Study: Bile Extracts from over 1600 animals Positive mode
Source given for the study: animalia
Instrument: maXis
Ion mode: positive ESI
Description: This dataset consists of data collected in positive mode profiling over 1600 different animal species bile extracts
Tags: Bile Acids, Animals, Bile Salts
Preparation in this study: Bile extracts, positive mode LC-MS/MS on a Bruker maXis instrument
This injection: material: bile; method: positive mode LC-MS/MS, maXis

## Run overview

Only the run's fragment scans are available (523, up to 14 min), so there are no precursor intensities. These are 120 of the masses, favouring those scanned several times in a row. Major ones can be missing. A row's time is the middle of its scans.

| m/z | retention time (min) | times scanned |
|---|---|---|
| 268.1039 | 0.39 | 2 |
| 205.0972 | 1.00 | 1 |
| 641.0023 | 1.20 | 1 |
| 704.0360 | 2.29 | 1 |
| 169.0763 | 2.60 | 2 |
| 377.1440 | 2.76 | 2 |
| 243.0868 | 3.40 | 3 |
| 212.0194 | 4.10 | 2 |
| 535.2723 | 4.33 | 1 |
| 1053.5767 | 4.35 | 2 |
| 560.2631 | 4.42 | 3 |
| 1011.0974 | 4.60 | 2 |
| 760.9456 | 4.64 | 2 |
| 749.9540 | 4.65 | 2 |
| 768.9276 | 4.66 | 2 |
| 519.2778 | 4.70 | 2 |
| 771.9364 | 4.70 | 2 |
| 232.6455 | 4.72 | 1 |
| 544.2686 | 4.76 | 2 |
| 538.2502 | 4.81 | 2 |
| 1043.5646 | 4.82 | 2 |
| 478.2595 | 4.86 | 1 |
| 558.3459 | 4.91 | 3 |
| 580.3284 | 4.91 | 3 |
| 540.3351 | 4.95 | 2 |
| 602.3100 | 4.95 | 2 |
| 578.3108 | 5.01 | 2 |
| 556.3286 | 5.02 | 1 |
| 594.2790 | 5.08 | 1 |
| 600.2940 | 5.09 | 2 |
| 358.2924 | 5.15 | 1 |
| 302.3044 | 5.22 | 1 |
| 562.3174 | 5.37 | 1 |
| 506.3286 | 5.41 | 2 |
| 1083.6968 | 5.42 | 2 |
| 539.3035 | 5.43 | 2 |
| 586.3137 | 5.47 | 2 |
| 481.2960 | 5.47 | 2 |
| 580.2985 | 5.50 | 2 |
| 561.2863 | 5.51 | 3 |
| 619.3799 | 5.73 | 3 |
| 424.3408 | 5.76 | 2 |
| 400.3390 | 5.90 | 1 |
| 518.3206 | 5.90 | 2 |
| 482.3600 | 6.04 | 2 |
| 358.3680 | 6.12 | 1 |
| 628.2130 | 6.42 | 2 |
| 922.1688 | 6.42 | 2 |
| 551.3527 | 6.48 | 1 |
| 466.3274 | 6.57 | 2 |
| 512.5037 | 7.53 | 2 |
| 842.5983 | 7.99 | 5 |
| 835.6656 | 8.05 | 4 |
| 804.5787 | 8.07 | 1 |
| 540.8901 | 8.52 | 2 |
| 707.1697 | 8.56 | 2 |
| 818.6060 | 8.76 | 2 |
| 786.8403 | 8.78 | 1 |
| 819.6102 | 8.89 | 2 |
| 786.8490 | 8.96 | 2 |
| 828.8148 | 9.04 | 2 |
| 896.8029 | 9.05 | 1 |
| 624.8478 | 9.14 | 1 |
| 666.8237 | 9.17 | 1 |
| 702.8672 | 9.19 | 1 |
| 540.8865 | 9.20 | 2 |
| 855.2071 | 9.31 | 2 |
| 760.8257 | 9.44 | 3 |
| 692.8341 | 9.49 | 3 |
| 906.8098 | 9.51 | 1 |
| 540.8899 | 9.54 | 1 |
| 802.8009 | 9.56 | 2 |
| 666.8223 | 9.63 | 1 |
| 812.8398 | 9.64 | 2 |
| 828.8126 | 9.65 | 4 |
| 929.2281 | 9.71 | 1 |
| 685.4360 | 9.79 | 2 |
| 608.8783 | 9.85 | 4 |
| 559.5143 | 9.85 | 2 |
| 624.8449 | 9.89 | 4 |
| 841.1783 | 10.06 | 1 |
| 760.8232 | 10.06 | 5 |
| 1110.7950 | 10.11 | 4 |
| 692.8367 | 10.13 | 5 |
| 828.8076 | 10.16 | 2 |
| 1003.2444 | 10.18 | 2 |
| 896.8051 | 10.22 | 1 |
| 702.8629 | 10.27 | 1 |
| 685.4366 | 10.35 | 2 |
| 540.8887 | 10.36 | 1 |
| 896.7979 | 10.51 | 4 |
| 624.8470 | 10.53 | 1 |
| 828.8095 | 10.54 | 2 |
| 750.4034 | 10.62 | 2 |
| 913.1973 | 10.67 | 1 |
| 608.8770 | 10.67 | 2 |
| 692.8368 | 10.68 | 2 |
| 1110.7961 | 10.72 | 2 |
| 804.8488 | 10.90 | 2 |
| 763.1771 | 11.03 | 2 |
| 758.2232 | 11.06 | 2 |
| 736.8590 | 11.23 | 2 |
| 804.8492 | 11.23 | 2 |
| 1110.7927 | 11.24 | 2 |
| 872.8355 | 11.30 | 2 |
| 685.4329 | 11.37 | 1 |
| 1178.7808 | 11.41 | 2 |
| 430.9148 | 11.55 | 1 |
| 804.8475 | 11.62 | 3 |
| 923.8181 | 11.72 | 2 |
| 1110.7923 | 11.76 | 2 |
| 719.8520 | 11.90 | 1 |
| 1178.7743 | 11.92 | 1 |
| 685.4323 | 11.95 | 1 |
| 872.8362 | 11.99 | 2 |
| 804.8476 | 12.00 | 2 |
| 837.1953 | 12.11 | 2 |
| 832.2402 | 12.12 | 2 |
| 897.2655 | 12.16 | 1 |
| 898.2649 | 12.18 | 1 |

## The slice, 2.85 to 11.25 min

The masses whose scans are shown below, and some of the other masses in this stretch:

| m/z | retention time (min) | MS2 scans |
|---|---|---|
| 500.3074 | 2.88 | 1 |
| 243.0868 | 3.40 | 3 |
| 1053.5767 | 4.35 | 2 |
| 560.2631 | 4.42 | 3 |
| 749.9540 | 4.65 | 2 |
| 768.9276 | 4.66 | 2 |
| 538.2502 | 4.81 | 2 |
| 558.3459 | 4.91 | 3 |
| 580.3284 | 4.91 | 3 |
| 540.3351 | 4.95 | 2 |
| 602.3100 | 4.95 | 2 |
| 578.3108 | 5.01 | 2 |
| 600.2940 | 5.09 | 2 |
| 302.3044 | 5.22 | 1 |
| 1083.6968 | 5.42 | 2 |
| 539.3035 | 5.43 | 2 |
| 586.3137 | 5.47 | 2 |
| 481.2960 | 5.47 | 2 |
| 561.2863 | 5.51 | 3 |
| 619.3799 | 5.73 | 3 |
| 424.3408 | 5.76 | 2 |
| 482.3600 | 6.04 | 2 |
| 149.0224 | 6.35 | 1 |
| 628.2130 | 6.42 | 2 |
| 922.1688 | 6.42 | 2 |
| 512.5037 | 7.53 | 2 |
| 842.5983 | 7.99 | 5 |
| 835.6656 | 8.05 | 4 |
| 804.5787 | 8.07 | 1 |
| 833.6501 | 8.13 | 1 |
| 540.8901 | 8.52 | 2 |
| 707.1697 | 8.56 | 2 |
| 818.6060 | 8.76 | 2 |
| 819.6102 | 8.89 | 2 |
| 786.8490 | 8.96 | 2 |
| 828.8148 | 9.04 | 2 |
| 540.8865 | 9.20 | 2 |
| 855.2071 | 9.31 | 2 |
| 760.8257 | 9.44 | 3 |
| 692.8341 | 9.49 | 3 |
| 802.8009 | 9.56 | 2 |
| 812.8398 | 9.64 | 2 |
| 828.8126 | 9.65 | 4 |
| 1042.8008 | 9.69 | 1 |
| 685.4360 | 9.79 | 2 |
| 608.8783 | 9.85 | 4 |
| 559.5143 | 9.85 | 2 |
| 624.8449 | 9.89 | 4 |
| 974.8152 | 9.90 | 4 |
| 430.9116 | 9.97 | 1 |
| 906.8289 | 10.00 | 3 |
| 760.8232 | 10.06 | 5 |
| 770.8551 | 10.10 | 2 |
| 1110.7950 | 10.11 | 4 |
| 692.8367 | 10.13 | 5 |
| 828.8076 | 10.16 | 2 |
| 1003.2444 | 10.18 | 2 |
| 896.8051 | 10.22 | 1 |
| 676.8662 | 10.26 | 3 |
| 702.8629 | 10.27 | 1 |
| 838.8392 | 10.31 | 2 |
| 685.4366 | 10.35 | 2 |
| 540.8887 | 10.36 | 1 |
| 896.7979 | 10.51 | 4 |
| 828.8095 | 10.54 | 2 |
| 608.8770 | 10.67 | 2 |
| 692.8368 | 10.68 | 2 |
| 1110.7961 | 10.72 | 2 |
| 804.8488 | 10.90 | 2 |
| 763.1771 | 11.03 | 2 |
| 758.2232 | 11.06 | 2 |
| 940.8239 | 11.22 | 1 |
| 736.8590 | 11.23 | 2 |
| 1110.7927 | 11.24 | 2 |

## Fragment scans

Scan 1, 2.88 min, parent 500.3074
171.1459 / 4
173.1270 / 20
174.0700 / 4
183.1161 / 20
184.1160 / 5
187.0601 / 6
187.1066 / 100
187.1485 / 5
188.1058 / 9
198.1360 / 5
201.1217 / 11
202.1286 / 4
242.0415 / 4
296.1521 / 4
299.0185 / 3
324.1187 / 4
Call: Likely formula C23H41N5O7 ([M+H]+, ion C23H42N5O7+). Likely class: Polypeptides. A better scan would help confirm this.
Chance of each structure for C23H41N5O7 [M+H]+: CCC(C)C(NC(=O)C(C)N)C(=O)NC(C(=O)N1CCCC1C(=O)NC(C(=O)O)C(C)C)C(C)O (in silico) (0.04); CC(C)CC(NC(=O)C(C)N)C(=O)NC(C(=O)N1CCCC1C(=O)NC(C(=O)O)C(C)C)C(C)O (in silico) (0.04); CCC(C)C(N)C(=O)NC(C)C(=O)NC(C(=O)N1CCCC1C(=O)NC(C(=O)O)C(C)C)C(C)O (in silico) (0.04); something else (0.88)
Peaks: 183.1161 C14H15+; 187.1066 C8H15N2O3+; 187.1485 C14H19+; 188.1058 C12H14NO+

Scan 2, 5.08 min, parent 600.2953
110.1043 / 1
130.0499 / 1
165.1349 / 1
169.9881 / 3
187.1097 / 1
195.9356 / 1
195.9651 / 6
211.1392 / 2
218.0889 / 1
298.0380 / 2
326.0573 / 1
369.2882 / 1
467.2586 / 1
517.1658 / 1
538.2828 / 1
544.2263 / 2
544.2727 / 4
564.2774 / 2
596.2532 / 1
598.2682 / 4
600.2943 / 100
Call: Losses from the precursor: 2 H2O to 564.2774. By mass alone: 130.0499 C5H8NO3+.

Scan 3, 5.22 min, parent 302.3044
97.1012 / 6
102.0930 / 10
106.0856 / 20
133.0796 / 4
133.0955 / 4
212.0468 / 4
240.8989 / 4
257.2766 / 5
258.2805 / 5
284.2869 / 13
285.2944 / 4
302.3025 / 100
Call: Composition C18H40NO2+; not identified further.

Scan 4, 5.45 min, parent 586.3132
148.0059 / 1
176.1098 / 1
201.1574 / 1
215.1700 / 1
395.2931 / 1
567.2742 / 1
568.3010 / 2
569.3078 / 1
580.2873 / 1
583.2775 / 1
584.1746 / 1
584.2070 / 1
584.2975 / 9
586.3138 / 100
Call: Losses from the precursor: H2O to 568.3010. Candidate ion formulas, none certain: C28H48N3O8S+, score 0.13.

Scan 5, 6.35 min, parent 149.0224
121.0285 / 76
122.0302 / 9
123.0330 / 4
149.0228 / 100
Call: Best ion formula, uncertain: C8H5O3+.
Peaks: 121.0285 C7H5O2+ (CO lost); 149.0228 C8H5O3+ (precursor)

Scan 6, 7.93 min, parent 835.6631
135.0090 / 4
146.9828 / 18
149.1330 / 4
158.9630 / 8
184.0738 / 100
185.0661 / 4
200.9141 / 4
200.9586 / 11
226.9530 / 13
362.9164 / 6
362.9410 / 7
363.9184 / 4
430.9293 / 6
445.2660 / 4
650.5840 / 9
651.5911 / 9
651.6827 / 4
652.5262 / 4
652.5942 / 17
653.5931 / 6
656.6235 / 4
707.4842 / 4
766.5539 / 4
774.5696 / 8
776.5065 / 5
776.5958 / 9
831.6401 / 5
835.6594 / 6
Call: Likely formula C49H91N2O6P ([M+H]+, ion C49H92N2O6P+). Likely class: Sphingolipids.
Peaks: 146.9828 C4H4O4P+; 149.1330 C11H17+; 776.5958 C46H83NO6P+ (C3H9N lost); 835.6594 C49H92N2O6P+ (precursor)

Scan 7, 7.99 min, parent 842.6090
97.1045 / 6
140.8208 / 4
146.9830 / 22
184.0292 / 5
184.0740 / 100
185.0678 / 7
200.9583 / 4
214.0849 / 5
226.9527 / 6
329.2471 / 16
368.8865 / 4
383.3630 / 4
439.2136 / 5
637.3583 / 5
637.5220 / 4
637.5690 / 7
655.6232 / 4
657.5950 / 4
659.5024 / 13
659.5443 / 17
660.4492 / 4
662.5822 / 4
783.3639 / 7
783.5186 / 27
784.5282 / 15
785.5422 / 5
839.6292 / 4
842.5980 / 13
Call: Best ion formula, uncertain: C48H86NNaO7P+. Another ion of the same compound would help confirm this.
Peaks: 637.5220 C42H69O4+; 784.5282 C44H76NNaO7P+ (C4H10 lost); 785.5422 C45H79NaO7P+ (C3H7N lost); 842.5980 C48H86NNaO7P+ (precursor)

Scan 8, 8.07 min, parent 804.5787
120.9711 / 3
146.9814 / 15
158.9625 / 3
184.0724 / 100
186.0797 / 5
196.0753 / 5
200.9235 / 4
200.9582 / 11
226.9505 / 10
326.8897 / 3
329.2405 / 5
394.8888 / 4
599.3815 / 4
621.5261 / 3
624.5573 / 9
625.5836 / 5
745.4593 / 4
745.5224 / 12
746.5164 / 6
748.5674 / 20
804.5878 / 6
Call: Best ion formula, uncertain: C45H84NNaO7P+. Likely class: Glycerophospholipids.
Peaks: 146.9814 C2H5NaO4P+; 196.0753 C13H10NO+; 804.5878 C45H84NNaO7P+ (precursor)

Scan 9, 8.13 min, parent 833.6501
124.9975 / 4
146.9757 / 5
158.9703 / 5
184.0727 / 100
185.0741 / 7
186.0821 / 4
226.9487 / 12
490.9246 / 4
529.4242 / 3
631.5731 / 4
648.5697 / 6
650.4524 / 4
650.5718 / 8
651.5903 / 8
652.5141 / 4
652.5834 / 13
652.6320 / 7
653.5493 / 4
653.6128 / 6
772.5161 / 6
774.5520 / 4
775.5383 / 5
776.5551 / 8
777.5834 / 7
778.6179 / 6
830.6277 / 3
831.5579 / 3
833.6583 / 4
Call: Best ion formula, uncertain: C49H90N2O6P+.
Peaks: 184.0727 C5H15NO4P+; 650.4524 C37H65NO6P+; 652.6320 C45H82NO+; 777.5834 C45H82N2O6P+ (C4H8 lost); 833.6583 C49H90N2O6P+ (precursor)

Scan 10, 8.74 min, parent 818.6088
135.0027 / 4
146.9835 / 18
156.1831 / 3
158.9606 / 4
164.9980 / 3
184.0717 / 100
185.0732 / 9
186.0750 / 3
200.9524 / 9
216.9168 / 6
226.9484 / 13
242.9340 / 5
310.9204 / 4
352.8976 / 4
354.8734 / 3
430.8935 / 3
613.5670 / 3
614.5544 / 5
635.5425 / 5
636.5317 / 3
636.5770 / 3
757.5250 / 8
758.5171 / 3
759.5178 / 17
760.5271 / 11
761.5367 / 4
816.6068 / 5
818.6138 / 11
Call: Tentatively the lipid PC O-40:7 (C48H84NO7P, [M+H]+).
Peaks: 146.9835 C4H4O4P+; 184.0717 C5H15NO4P+; 760.5271 C44H75NO7P+ (C4H10 lost)

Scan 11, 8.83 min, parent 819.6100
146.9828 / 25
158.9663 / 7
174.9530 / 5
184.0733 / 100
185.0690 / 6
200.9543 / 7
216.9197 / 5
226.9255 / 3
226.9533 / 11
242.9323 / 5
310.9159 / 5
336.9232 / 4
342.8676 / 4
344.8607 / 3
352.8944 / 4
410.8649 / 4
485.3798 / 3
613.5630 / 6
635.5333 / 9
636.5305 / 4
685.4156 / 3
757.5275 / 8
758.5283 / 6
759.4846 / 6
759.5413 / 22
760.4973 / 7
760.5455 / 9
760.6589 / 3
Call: Tentatively the lipid PC O-40:7 (C48H84NO7P, [M+H]+). The selected precursor is its M+1 isotope peak.

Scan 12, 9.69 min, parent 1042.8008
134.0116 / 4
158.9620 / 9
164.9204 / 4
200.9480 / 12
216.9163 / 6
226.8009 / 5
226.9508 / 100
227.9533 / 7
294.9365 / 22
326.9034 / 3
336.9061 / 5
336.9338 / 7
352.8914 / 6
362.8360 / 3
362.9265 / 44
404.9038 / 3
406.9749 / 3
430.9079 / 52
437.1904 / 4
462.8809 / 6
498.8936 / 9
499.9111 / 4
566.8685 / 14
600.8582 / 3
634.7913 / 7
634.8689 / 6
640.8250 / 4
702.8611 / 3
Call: Likely salt cluster ion.

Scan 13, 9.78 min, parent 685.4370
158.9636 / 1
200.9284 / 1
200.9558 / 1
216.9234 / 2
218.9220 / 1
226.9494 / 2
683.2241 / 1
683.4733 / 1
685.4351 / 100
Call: Composition C42H63NaO4P+; not identified further. Another ion of the same compound would help confirm this.

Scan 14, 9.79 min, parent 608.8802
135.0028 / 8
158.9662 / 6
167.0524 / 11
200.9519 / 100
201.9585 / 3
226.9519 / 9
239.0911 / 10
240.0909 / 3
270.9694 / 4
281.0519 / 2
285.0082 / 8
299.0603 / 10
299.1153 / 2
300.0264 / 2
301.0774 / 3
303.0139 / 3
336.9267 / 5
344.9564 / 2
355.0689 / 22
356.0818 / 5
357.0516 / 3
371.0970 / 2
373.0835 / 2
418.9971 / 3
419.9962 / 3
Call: Likely inorganic or metal-containing ion. A better scan would help confirm this.

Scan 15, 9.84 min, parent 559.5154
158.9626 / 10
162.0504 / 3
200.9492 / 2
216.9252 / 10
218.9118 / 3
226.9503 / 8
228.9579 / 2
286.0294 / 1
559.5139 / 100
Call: Likely inorganic or metal-containing ion.

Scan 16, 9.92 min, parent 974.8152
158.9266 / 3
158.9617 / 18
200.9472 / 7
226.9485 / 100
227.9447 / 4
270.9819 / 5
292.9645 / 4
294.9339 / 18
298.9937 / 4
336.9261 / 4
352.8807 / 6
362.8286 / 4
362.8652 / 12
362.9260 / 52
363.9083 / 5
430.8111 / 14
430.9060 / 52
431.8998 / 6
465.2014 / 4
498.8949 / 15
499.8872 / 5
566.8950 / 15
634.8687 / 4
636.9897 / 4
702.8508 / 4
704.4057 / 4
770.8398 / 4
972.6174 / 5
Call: Likely salt cluster ion.

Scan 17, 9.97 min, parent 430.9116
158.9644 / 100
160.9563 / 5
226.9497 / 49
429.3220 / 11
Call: Likely salt cluster ion.

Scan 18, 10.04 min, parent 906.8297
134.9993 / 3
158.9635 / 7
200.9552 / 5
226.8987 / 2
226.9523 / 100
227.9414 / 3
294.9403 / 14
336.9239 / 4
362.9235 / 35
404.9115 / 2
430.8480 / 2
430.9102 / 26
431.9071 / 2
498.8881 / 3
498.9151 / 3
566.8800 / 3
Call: Likely salt cluster ion. A better scan would help confirm this.

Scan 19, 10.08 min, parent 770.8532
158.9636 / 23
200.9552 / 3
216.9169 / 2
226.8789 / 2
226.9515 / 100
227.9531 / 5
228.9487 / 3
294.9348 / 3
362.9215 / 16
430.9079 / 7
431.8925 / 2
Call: Likely salt cluster ion.

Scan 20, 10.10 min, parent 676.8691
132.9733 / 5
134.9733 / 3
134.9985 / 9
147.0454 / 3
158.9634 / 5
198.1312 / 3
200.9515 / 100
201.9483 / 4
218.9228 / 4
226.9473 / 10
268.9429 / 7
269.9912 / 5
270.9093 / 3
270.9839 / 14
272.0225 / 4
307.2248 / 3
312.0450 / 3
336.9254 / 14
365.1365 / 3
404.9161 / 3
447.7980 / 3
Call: Likely inorganic or metal-containing ion.

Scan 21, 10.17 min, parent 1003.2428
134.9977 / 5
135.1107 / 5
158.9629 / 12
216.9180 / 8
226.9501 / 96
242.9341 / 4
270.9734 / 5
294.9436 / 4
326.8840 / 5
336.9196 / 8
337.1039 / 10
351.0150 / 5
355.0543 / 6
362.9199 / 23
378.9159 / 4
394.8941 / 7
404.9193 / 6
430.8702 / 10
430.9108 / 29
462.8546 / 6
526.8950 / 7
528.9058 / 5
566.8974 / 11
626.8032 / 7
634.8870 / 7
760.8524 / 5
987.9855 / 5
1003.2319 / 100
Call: Likely siloxane background ion. A better scan would help confirm this.

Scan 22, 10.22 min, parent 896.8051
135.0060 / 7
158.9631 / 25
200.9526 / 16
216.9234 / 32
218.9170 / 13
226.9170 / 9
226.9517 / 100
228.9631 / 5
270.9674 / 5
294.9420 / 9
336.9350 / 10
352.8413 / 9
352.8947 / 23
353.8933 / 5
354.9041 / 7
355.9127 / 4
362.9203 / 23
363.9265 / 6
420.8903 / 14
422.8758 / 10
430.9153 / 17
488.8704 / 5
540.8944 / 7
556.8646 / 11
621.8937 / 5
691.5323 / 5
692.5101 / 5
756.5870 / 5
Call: Likely salt cluster ion: C11H13N2O26Na10K2+.

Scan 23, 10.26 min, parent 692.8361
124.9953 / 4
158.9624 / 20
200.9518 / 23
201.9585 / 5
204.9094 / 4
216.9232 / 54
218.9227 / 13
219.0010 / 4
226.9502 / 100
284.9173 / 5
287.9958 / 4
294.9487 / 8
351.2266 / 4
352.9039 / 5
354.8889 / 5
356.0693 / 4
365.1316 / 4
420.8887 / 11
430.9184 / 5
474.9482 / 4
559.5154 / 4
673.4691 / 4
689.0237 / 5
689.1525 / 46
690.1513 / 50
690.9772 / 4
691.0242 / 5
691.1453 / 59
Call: Likely inorganic or metal-containing ion.

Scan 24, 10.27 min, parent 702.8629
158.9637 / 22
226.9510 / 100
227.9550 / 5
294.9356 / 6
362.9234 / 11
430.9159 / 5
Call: Likely salt cluster ion. A better scan would help confirm this.

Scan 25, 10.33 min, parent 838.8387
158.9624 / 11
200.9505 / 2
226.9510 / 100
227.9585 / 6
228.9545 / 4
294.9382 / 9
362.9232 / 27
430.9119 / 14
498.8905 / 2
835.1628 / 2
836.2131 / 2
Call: Likely salt cluster ion.

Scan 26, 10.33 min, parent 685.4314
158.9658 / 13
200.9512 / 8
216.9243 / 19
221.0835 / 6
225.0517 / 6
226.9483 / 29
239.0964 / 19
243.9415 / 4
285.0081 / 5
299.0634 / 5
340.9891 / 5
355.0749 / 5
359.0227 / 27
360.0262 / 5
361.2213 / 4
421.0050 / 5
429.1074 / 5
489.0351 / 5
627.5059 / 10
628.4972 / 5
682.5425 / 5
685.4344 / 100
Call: Likely siloxane background ion. A better scan would help confirm this.

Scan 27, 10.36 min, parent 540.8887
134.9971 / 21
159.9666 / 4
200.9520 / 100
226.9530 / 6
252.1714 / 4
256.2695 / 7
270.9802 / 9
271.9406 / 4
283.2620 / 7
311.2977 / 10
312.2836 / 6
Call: Likely inorganic or metal-containing ion.

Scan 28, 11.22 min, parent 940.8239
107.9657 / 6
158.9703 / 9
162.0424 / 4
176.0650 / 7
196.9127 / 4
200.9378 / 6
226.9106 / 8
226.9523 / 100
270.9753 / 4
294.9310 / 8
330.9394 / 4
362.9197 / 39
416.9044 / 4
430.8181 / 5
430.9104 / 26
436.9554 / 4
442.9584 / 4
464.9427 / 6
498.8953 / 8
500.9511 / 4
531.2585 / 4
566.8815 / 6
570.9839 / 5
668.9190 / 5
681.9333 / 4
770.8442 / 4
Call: Best ion formula, uncertain: C60H110NO6+. A better scan would help confirm this. Some main peaks are unassigned, so the spectrum may be mixed.

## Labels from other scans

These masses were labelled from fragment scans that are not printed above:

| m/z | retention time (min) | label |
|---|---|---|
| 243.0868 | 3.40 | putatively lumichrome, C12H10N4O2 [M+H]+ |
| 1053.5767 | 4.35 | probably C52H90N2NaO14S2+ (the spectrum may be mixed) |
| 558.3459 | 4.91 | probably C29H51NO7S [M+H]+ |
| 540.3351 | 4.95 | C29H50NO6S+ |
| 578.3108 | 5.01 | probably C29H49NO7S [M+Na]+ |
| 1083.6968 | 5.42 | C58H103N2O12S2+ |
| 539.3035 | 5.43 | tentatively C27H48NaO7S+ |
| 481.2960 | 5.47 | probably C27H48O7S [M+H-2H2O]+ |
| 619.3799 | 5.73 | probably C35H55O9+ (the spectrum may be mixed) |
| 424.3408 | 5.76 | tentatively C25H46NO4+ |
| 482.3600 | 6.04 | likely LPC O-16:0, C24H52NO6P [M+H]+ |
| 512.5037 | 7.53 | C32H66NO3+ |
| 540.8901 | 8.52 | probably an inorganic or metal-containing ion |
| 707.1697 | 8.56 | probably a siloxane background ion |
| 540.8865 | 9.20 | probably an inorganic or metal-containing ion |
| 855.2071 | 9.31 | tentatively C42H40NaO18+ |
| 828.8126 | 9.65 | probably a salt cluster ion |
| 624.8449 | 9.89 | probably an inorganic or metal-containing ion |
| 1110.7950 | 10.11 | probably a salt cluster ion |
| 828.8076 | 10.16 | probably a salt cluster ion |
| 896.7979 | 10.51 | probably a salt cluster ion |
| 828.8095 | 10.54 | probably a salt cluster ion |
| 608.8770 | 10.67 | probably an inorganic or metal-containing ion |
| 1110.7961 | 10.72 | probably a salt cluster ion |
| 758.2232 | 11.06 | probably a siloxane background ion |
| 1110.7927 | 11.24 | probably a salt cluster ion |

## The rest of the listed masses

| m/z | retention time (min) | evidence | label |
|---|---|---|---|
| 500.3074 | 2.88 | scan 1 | probably C23H41N5O7 [M+H]+ |
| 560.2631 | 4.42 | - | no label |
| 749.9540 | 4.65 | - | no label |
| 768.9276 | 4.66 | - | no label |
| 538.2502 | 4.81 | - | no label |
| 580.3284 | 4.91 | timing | probably [M+Na]+ of the molecule that gives 558.3459 (C29H51NO7S) |
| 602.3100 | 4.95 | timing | probably [M+2Na-H]+ of the molecule that gives 558.3459 (C29H51NO7S) |
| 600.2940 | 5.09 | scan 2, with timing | probably [M+2Na-H]+ of the molecule that gives 578.3108 (C29H49NO7S) |
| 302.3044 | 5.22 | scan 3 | probably C18H40NO2+ |
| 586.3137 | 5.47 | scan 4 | no label |
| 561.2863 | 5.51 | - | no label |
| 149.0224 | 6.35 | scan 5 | tentatively C8H5O3+ |
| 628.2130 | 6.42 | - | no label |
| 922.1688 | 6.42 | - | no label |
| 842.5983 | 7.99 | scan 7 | tentatively C48H86NNaO7P+ |
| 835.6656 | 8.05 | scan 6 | probably C49H91N2O6P [M+H]+ |
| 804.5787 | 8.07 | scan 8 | tentatively C45H84NNaO7P+ |
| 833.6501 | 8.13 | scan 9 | tentatively C49H90N2O6P+ |
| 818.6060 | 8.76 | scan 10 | tentatively PC O-40:7, C48H84NO7P [M+H]+ |
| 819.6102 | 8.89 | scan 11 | perhaps an isotope peak of C48H85NO7P+ |
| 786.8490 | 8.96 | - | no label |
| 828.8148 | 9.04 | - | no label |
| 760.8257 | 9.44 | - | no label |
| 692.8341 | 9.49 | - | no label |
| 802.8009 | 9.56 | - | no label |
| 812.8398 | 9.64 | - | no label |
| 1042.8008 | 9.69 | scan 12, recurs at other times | probably a salt cluster ion (perhaps background, or a peak's tail) |
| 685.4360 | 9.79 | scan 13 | probably C42H63NaO4P+ |
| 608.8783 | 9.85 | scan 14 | probably an inorganic or metal-containing ion |
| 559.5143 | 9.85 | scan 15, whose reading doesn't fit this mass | no label |
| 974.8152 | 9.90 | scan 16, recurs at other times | probably a salt cluster ion (perhaps background, or a peak's tail) |
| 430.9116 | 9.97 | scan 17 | probably a salt cluster ion |
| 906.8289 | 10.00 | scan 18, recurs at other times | probably a salt cluster ion (perhaps background, or a peak's tail) |
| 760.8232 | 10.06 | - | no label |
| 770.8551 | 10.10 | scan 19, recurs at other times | probably a salt cluster ion (perhaps background, or a peak's tail) |
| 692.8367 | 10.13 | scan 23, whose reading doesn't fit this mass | no label |
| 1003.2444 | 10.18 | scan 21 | probably a siloxane background ion |
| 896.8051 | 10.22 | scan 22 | probably a salt cluster ion |
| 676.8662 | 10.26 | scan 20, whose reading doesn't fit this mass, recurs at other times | no label (perhaps background, or a peak's tail) |
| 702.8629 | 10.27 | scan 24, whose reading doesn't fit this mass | no label |
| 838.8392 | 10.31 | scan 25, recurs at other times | probably a salt cluster ion (perhaps background, or a peak's tail) |
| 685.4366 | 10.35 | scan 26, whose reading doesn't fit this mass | no label |
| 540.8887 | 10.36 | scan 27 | probably an inorganic or metal-containing ion |
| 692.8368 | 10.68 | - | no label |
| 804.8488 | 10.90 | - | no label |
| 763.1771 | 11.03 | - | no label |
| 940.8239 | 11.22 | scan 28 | tentatively C60H110NO6+ (the spectrum may be mixed) |
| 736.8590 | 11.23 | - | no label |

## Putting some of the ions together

- At 4.91 min, 3 masses probably come from one molecule, C29H51NO7S: 558.3459 [M+H]+, 580.3284 [M+Na]+ and 602.3100 [M+2Na-H]+.
- At 5.01 min, 2 masses probably come from one molecule, C29H49NO7S: 578.3108 [M+Na]+ and 600.2940 [M+2Na-H]+.